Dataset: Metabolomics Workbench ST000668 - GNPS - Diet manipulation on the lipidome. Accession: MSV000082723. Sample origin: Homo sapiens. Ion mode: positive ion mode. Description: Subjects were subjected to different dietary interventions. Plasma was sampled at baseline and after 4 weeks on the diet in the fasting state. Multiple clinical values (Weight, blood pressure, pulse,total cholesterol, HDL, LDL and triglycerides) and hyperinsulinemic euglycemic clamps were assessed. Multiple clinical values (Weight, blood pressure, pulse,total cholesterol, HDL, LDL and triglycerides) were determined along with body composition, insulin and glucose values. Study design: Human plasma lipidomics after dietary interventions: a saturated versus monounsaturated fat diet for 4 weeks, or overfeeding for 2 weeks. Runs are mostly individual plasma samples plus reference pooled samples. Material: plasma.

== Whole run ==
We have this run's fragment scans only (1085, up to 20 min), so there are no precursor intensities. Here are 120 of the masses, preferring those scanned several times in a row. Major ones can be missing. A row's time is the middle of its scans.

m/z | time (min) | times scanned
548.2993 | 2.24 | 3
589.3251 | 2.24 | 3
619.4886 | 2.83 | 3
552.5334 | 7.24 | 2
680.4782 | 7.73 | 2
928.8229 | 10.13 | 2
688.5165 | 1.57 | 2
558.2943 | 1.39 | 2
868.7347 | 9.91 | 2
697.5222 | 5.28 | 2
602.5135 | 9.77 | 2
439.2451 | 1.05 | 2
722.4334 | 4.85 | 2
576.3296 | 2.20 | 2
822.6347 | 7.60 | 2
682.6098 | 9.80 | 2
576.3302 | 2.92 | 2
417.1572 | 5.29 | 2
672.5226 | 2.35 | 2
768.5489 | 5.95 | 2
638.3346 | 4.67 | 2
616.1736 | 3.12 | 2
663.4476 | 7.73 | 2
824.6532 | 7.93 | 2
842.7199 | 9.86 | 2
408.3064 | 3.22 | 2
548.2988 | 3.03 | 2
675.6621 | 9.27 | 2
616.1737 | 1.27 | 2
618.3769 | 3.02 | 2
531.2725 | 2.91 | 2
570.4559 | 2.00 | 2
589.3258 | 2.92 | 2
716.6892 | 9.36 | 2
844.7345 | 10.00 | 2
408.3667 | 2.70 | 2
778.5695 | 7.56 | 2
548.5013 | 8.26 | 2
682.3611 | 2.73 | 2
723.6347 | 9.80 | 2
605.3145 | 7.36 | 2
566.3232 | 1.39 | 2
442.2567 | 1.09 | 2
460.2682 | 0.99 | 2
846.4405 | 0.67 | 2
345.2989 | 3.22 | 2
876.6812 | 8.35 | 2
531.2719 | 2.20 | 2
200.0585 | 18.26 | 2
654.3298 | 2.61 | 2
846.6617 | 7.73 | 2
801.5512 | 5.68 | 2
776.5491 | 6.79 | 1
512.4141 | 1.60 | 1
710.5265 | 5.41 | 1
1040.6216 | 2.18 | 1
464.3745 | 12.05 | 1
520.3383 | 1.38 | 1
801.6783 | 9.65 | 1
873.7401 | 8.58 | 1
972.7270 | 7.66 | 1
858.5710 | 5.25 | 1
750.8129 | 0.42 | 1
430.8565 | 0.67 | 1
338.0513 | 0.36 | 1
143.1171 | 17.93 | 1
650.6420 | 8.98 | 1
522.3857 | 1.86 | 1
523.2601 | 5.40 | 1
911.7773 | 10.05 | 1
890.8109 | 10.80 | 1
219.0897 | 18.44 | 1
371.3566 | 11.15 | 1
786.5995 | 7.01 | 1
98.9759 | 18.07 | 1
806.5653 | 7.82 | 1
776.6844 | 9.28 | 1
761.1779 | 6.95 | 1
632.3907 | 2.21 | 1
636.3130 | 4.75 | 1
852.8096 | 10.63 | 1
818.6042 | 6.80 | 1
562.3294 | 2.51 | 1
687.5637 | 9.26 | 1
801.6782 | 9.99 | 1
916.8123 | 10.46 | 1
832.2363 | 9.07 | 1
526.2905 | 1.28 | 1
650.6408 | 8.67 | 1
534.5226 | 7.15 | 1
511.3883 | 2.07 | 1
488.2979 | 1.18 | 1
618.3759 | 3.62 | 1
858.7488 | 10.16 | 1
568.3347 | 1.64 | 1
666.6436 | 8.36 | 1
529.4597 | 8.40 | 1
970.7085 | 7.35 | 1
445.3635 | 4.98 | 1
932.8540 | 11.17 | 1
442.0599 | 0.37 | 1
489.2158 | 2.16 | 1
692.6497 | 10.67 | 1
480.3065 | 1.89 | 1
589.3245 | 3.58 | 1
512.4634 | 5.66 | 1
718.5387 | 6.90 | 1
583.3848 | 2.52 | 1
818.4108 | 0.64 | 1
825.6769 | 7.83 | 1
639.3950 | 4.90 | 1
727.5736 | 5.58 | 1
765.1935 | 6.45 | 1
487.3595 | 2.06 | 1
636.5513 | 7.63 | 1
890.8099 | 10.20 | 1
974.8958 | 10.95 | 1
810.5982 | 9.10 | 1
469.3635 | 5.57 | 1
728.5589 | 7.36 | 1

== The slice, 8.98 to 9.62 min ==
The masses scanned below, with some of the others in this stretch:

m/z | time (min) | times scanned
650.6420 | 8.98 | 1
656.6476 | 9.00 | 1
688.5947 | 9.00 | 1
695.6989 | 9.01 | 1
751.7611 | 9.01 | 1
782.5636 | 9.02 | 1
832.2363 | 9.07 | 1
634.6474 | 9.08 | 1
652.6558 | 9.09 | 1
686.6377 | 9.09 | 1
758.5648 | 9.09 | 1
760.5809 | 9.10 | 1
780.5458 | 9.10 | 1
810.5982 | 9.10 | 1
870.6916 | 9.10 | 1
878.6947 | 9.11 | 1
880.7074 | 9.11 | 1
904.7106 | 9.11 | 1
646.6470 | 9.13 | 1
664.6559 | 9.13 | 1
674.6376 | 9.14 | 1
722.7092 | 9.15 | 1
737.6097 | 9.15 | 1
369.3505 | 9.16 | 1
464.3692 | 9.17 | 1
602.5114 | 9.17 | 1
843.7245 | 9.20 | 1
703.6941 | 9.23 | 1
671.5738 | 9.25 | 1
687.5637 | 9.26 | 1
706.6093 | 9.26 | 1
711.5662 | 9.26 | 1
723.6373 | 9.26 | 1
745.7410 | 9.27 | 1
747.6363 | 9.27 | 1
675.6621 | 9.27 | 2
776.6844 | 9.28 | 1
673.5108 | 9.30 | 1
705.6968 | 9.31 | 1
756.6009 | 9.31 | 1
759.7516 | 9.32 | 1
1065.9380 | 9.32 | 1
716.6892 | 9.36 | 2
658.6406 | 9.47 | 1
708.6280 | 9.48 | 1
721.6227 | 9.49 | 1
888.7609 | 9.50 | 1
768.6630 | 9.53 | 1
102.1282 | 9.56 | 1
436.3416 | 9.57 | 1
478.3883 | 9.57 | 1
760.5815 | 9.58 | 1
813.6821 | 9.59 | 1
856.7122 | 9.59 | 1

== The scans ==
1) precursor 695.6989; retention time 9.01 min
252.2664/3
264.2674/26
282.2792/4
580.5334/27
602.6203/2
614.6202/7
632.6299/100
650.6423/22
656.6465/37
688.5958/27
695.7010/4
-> Ion formula probably C44H91N2O3+.
Peak assignments: 264.2674: C18H34N+ | 614.6202: C42H80NO+ | 632.6299: C42H82NO2+ | 650.6423: C42H84NO3+ (C2H7N lost) | 695.7010: precursor

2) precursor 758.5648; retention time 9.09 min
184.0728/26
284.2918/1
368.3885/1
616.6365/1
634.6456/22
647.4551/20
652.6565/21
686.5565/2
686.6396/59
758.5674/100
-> Ion formula probably C42H81NO8P+.

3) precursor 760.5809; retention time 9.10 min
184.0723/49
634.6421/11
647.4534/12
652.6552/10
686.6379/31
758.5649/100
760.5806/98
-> Ion formula probably C42H83NO8P+.

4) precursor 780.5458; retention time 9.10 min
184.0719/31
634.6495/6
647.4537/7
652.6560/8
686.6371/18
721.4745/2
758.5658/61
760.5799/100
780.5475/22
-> Composition C42H80NNaO8P+; not identified further. Some main peaks are unassigned, so the spectrum may be mixed.

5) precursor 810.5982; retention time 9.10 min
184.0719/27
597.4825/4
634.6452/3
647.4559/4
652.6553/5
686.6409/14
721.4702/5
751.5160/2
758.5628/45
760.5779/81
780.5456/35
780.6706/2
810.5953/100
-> Likely formula C46H84NO8P ([M+H]+, ion C46H85NO8P+). Likely class: Glycerophospholipids.
Peak assignments: 184.0719: C5H15NO4P+ | 686.6409: C45H84NO3+ | 758.5628: C42H81NO8P+ (C4H4 lost) | 760.5779: C42H83NO8P+ (C4H2 lost) | 780.5456: C44H79NO8P+ (C2H6 lost) | 810.5953: precursor

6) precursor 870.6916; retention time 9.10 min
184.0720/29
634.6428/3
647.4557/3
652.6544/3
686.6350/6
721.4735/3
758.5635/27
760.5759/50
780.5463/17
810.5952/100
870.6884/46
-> Ion formula probably C50H97NO8P+. Some main peaks are unassigned, so the spectrum may be mixed.

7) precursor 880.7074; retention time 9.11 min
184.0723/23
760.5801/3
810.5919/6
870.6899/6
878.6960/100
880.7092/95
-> Tentatively the lipid PC O-44:5 (C52H96NO7P, [M+H]+). The selected precursor is its M+2 isotope peak.

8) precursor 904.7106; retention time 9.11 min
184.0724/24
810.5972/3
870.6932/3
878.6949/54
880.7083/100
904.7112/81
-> Ion formula probably C54H99NO7P+. This scan alone may not settle the call.

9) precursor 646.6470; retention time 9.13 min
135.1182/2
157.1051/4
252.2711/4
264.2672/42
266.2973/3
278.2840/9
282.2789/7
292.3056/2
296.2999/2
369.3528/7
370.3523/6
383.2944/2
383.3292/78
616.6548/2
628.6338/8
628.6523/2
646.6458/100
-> Ion formula probably C43H84NO2+.

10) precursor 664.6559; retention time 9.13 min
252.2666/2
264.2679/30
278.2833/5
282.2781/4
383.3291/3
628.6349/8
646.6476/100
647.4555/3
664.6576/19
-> Likely formula C43H85NO3 ([M+H]+, ion C43H86NO3+). Likely class: Sphingolipids.
Peak assignments: 264.2679: C18H34N+ | 278.2833: C19H36N+ | 282.2781: C18H36NO+ | 628.6349: C43H82NO+ (2 H2O lost) | 646.6476: C43H84NO2+ (H2O lost) | 664.6576: precursor

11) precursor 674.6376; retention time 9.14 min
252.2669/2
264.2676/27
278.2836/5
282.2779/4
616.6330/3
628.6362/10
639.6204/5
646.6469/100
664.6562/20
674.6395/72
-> Tentatively the lipid Cer 42:0;O2 (C42H85NO3, [M+Na]+). This ion alone may not settle the call.
Peak assignments: 264.2676: C18H34N+ | 278.2836: C19H36N+ | 282.2779: C18H36NO+ | 628.6362: C41H83NNaO+ (CH2O2 lost) | 646.6469: C41H85NNaO2+ (CO lost) | 674.6395: precursor

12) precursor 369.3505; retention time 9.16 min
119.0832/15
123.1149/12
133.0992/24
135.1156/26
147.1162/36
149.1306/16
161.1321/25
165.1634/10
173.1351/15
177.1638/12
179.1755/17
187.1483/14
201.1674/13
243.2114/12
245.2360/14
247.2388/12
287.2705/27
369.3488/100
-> Composition C27H45+; not identified further. May be an in-source fragment.

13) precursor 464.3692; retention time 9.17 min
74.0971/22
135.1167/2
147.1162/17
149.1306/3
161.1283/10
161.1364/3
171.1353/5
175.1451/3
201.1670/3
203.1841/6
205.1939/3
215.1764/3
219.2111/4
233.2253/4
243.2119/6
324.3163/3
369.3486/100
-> Low-mass fragments fit 147.1162 C11H15+, 74.0971 C4H12N+.

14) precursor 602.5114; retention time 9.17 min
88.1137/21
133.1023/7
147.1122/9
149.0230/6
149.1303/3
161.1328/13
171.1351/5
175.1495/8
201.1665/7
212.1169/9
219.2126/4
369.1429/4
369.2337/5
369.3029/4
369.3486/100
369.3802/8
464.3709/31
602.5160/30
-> Composition C38H68NO4+; not identified further.
Peak assignments: 149.0230: C8H5O3+ | 161.1328: C12H17+ | 369.3486: C27H45+ | 464.3709: C28H50NO4+ | 602.5160: precursor

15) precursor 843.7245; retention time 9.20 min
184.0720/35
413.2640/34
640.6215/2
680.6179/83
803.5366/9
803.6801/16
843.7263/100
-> Ion formula probably C49H100N2O6P+. This scan alone may not settle the call.

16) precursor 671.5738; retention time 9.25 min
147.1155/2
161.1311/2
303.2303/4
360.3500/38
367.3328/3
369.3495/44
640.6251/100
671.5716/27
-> Composition C47H75O2+; not identified further. Some main peaks are unassigned, so the spectrum may be mixed.

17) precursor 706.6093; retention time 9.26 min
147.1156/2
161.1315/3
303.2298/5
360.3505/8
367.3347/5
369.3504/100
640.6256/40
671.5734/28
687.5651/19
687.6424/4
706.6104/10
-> [M+NH4]+ of CE 20:4;O, C47H76O3.
Peak assignments: 303.2298: C20H31O2+ | 367.3347: C27H43+ | 369.3504: C27H45+ | 671.5734: C47H75O2+ (H2O + NH3 lost) | 706.6104: precursor

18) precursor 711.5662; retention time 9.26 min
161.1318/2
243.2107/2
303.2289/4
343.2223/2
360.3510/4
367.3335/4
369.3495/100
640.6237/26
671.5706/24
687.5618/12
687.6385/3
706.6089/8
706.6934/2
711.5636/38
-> Elutes with scan 17, and together they fit one molecule, C47H76O3, as [M+NH4]+ there and [M+Na]+ here. Probably CE 20:4;O, C47H76O3, as [M+Na]+.

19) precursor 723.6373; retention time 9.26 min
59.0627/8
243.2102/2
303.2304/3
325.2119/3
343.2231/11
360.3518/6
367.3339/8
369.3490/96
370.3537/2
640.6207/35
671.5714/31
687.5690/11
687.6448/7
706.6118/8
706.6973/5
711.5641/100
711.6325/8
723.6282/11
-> Ion formula probably C47H83N2O3+. This ion alone may not settle the call.

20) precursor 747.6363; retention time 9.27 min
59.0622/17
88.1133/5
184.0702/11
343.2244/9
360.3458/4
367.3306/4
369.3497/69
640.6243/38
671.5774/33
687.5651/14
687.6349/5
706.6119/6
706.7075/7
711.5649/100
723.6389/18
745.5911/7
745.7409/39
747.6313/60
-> Ion formula probably C49H83N2O3+. This ion alone may not settle the call.

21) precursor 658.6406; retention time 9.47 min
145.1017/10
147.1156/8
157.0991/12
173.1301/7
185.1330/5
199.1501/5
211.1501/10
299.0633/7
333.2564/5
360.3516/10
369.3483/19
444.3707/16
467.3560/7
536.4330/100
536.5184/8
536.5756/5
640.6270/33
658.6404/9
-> Mass differences fit H2O to 640.6270. Low-mass fragments fit 147.1156 C11H15+, 145.1017 C11H13+.

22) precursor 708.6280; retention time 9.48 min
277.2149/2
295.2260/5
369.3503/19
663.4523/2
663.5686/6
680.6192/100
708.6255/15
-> Composition C47H82NO3+; not identified further. This scan alone may not settle the call. Some main peaks are unassigned, so the spectrum may be mixed.

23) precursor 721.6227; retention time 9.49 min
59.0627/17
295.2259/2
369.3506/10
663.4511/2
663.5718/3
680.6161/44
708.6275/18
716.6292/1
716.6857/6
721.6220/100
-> Ion formula probably C47H81N2O3+. This ion alone may not settle the call.
Peak assignments: 295.2259: C18H31O3+ | 369.3506: C27H45+ | 663.5718: C45H75O3+ (C2H6N2 lost) | 680.6161: C45H80N2O2+• | 721.6220: precursor

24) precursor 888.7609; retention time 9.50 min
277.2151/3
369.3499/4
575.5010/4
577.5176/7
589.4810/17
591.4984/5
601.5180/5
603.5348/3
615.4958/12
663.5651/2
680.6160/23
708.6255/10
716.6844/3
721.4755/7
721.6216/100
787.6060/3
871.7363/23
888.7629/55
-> Composition C55H102NO7+; not identified further. Likely class: Glycerolipids.
Peak assignments: 369.3499: C27H45+ | 577.5176: C37H69O4+ | 589.4810: C37H65O5+ | 591.4984: C37H67O5+ | 601.5180: C39H69O4+ | 615.4958: C39H67O5+ | 680.6160: C42H82NO5+ | 721.6216: C44H83NO6+• | 871.7363: C55H99O7+ (NH3 lost) | 888.7629: precursor

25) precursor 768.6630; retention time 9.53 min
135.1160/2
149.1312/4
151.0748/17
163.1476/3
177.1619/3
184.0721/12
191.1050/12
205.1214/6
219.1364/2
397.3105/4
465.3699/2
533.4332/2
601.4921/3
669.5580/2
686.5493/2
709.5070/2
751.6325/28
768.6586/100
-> Mass differences fit NH3 to 751.6325. Low-mass fragments fit 163.1476 C12H19+, 149.1312 C11H17+, 135.1160 C10H15+.

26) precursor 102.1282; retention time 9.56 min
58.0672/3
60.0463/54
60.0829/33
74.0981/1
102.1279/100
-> Ion formula probably C6H16N+.

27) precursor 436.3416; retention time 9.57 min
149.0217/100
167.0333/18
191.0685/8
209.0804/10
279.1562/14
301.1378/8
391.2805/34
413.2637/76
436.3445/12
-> Likely formula C26H42O4 ([M+NH4]+, ion C26H46NO4+). Likely class: Benzene and substituted derivatives. This scan alone may not settle the call.
Peak assignments: 149.0217: C8H5O3+ | 167.0333: C8H7O4+ | 191.0685: C11H11O3+ | 209.0804: C11H13O4+ | 279.1562: C16H23O4+ | 391.2805: C24H39O4+ (C2H7N lost) | 436.3445: precursor
Candidates for C26H42O4 [M+NH4]+, with the chance of each: Dinonyl phthalate, CCCCCCCCCOC(=O)c1ccccc1C(=O)OCCCCCCCCC (9%) | Octyl decyl phthalate, CCCCCCCCCCOC(=O)c1ccccc1C(=O)OCCCCCCCC (4%) | 1-O-heptyl 2-O-undecyl benzene-1,2-dicarboxylate, CCCCCCCCCCCOC(=O)c1ccccc1C(=O)OCCCCCCC (3%) | bis(2-ethylheptyl) benzene-1,2-dicarboxylate, CCCCCC(CC)COC(=O)c1ccccc1C(=O)OCC(CC)CCCCC (3%) | not listed (81%)

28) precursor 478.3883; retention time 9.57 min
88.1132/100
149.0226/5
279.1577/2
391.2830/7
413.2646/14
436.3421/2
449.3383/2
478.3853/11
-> Ion formula probably C29H52NO4+. This scan alone may not settle the call.

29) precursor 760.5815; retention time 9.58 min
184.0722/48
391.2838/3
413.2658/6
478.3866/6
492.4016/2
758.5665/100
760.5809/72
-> Composition C42H83NO8P+; not identified further.

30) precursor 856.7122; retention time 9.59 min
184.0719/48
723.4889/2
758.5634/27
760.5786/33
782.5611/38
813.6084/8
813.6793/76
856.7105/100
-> ether phosphatidylcholine; PC O-42:2; C50H98NO7P; [M+H]+.
Peak assignments: 184.0719: C5H15NO4P+ | 856.7105: precursor

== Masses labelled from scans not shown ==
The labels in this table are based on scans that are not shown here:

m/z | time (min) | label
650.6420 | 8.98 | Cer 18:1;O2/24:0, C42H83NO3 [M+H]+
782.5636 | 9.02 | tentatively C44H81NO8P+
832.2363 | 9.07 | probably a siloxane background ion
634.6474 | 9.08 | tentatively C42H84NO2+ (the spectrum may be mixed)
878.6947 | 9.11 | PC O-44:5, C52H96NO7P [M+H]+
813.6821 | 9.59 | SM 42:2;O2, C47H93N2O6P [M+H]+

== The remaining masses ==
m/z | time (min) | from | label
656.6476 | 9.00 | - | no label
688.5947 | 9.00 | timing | probably [M+K]+ of the molecule that gives 650.6420 (Cer 18:1;O2/24:0)
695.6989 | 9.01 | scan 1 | tentatively C44H91N2O3+
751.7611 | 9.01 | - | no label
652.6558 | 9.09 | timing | probably [M+H]+ of the molecule that gives 674.6376 (tentatively Cer 42:0;O2)
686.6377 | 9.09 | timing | probably [M+Na]+ of the molecule that gives 664.6559 (C43H85NO3)
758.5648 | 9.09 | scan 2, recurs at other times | tentatively C42H81NO8P+ (perhaps background, or a peak's tail)
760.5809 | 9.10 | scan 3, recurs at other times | tentatively C42H83NO8P+ (perhaps background, or a peak's tail)
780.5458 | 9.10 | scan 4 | probably C42H80NNaO8P+ (the spectrum may be mixed)
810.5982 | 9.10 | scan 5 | probably C46H84NO8P [M+H]+
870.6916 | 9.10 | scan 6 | tentatively C50H97NO8P+ (the spectrum may be mixed)
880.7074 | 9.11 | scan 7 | perhaps an isotope peak of C52H97NO7P+
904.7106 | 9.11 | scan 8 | tentatively C54H99NO7P+
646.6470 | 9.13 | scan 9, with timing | probably [M+H-H2O]+ of the molecule that gives 664.6559 (C43H85NO3)
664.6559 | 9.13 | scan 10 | probably C43H85NO3 [M+H]+
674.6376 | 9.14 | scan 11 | tentatively Cer 42:0;O2, C42H85NO3 [M+Na]+
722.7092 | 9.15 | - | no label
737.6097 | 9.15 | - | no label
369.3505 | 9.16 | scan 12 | probably C27H45+
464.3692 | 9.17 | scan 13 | no label
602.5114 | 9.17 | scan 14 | C38H68NO4+
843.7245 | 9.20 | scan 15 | tentatively C49H100N2O6P+
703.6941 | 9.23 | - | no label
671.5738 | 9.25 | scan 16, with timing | probably [M+H-H2O]+ of the molecule that gives 706.6093 (CE 20:4;O)
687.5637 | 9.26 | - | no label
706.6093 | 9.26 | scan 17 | CE 20:4;O, C47H76O3 [M+NH4]+
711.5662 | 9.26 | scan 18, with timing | probably [M+Na]+ of the molecule that gives 706.6093 (CE 20:4;O)
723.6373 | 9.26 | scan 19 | tentatively C47H83N2O3+
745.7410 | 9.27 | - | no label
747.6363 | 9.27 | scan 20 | tentatively C49H83N2O3+
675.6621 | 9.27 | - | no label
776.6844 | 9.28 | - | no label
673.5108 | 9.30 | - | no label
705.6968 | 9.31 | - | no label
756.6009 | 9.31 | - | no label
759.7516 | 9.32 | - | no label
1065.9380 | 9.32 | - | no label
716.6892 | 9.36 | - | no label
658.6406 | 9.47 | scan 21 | no label
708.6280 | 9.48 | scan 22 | probably C47H82NO3+ (the spectrum may be mixed)
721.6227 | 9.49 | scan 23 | tentatively C47H81N2O3+
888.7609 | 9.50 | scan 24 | C55H102NO7+
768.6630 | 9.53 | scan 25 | no label
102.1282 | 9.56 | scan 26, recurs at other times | tentatively C6H16N+ (perhaps background, or a peak's tail)
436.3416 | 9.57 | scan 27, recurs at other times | probably C26H42O4 [M+NH4]+ (perhaps background, or a peak's tail)
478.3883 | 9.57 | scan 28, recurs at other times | tentatively C29H52NO4+ (perhaps background, or a peak's tail)
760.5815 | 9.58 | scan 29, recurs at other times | probably C42H83NO8P+ (perhaps background, or a peak's tail)
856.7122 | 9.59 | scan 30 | PC O-42:2, C50H98NO7P [M+H]+

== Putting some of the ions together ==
- At 8.98 min, 2 masses probably come from one molecule, Cer 18:1;O2/24:0 (C42H83NO3): 650.6420 [M+H]+ and 688.5947 [M+K]+.
- At 9.13 min, 3 masses probably come from one molecule, C43H85NO3: 664.6559 [M+H]+, 686.6377 [M+Na]+ and 646.6470 [M+H-H2O]+.
- At 9.14 min, 2 masses probably come from one molecule, tentatively Cer 42:0;O2 (C42H85NO3): 674.6376 [M+Na]+ and 652.6558 [M+H]+.
- At 9.26 min, 3 masses probably come from one molecule, CE 20:4;O (C47H76O3): 706.6093 [M+NH4]+, 711.5662 [M+Na]+ and 671.5738 [M+H-H2O]+.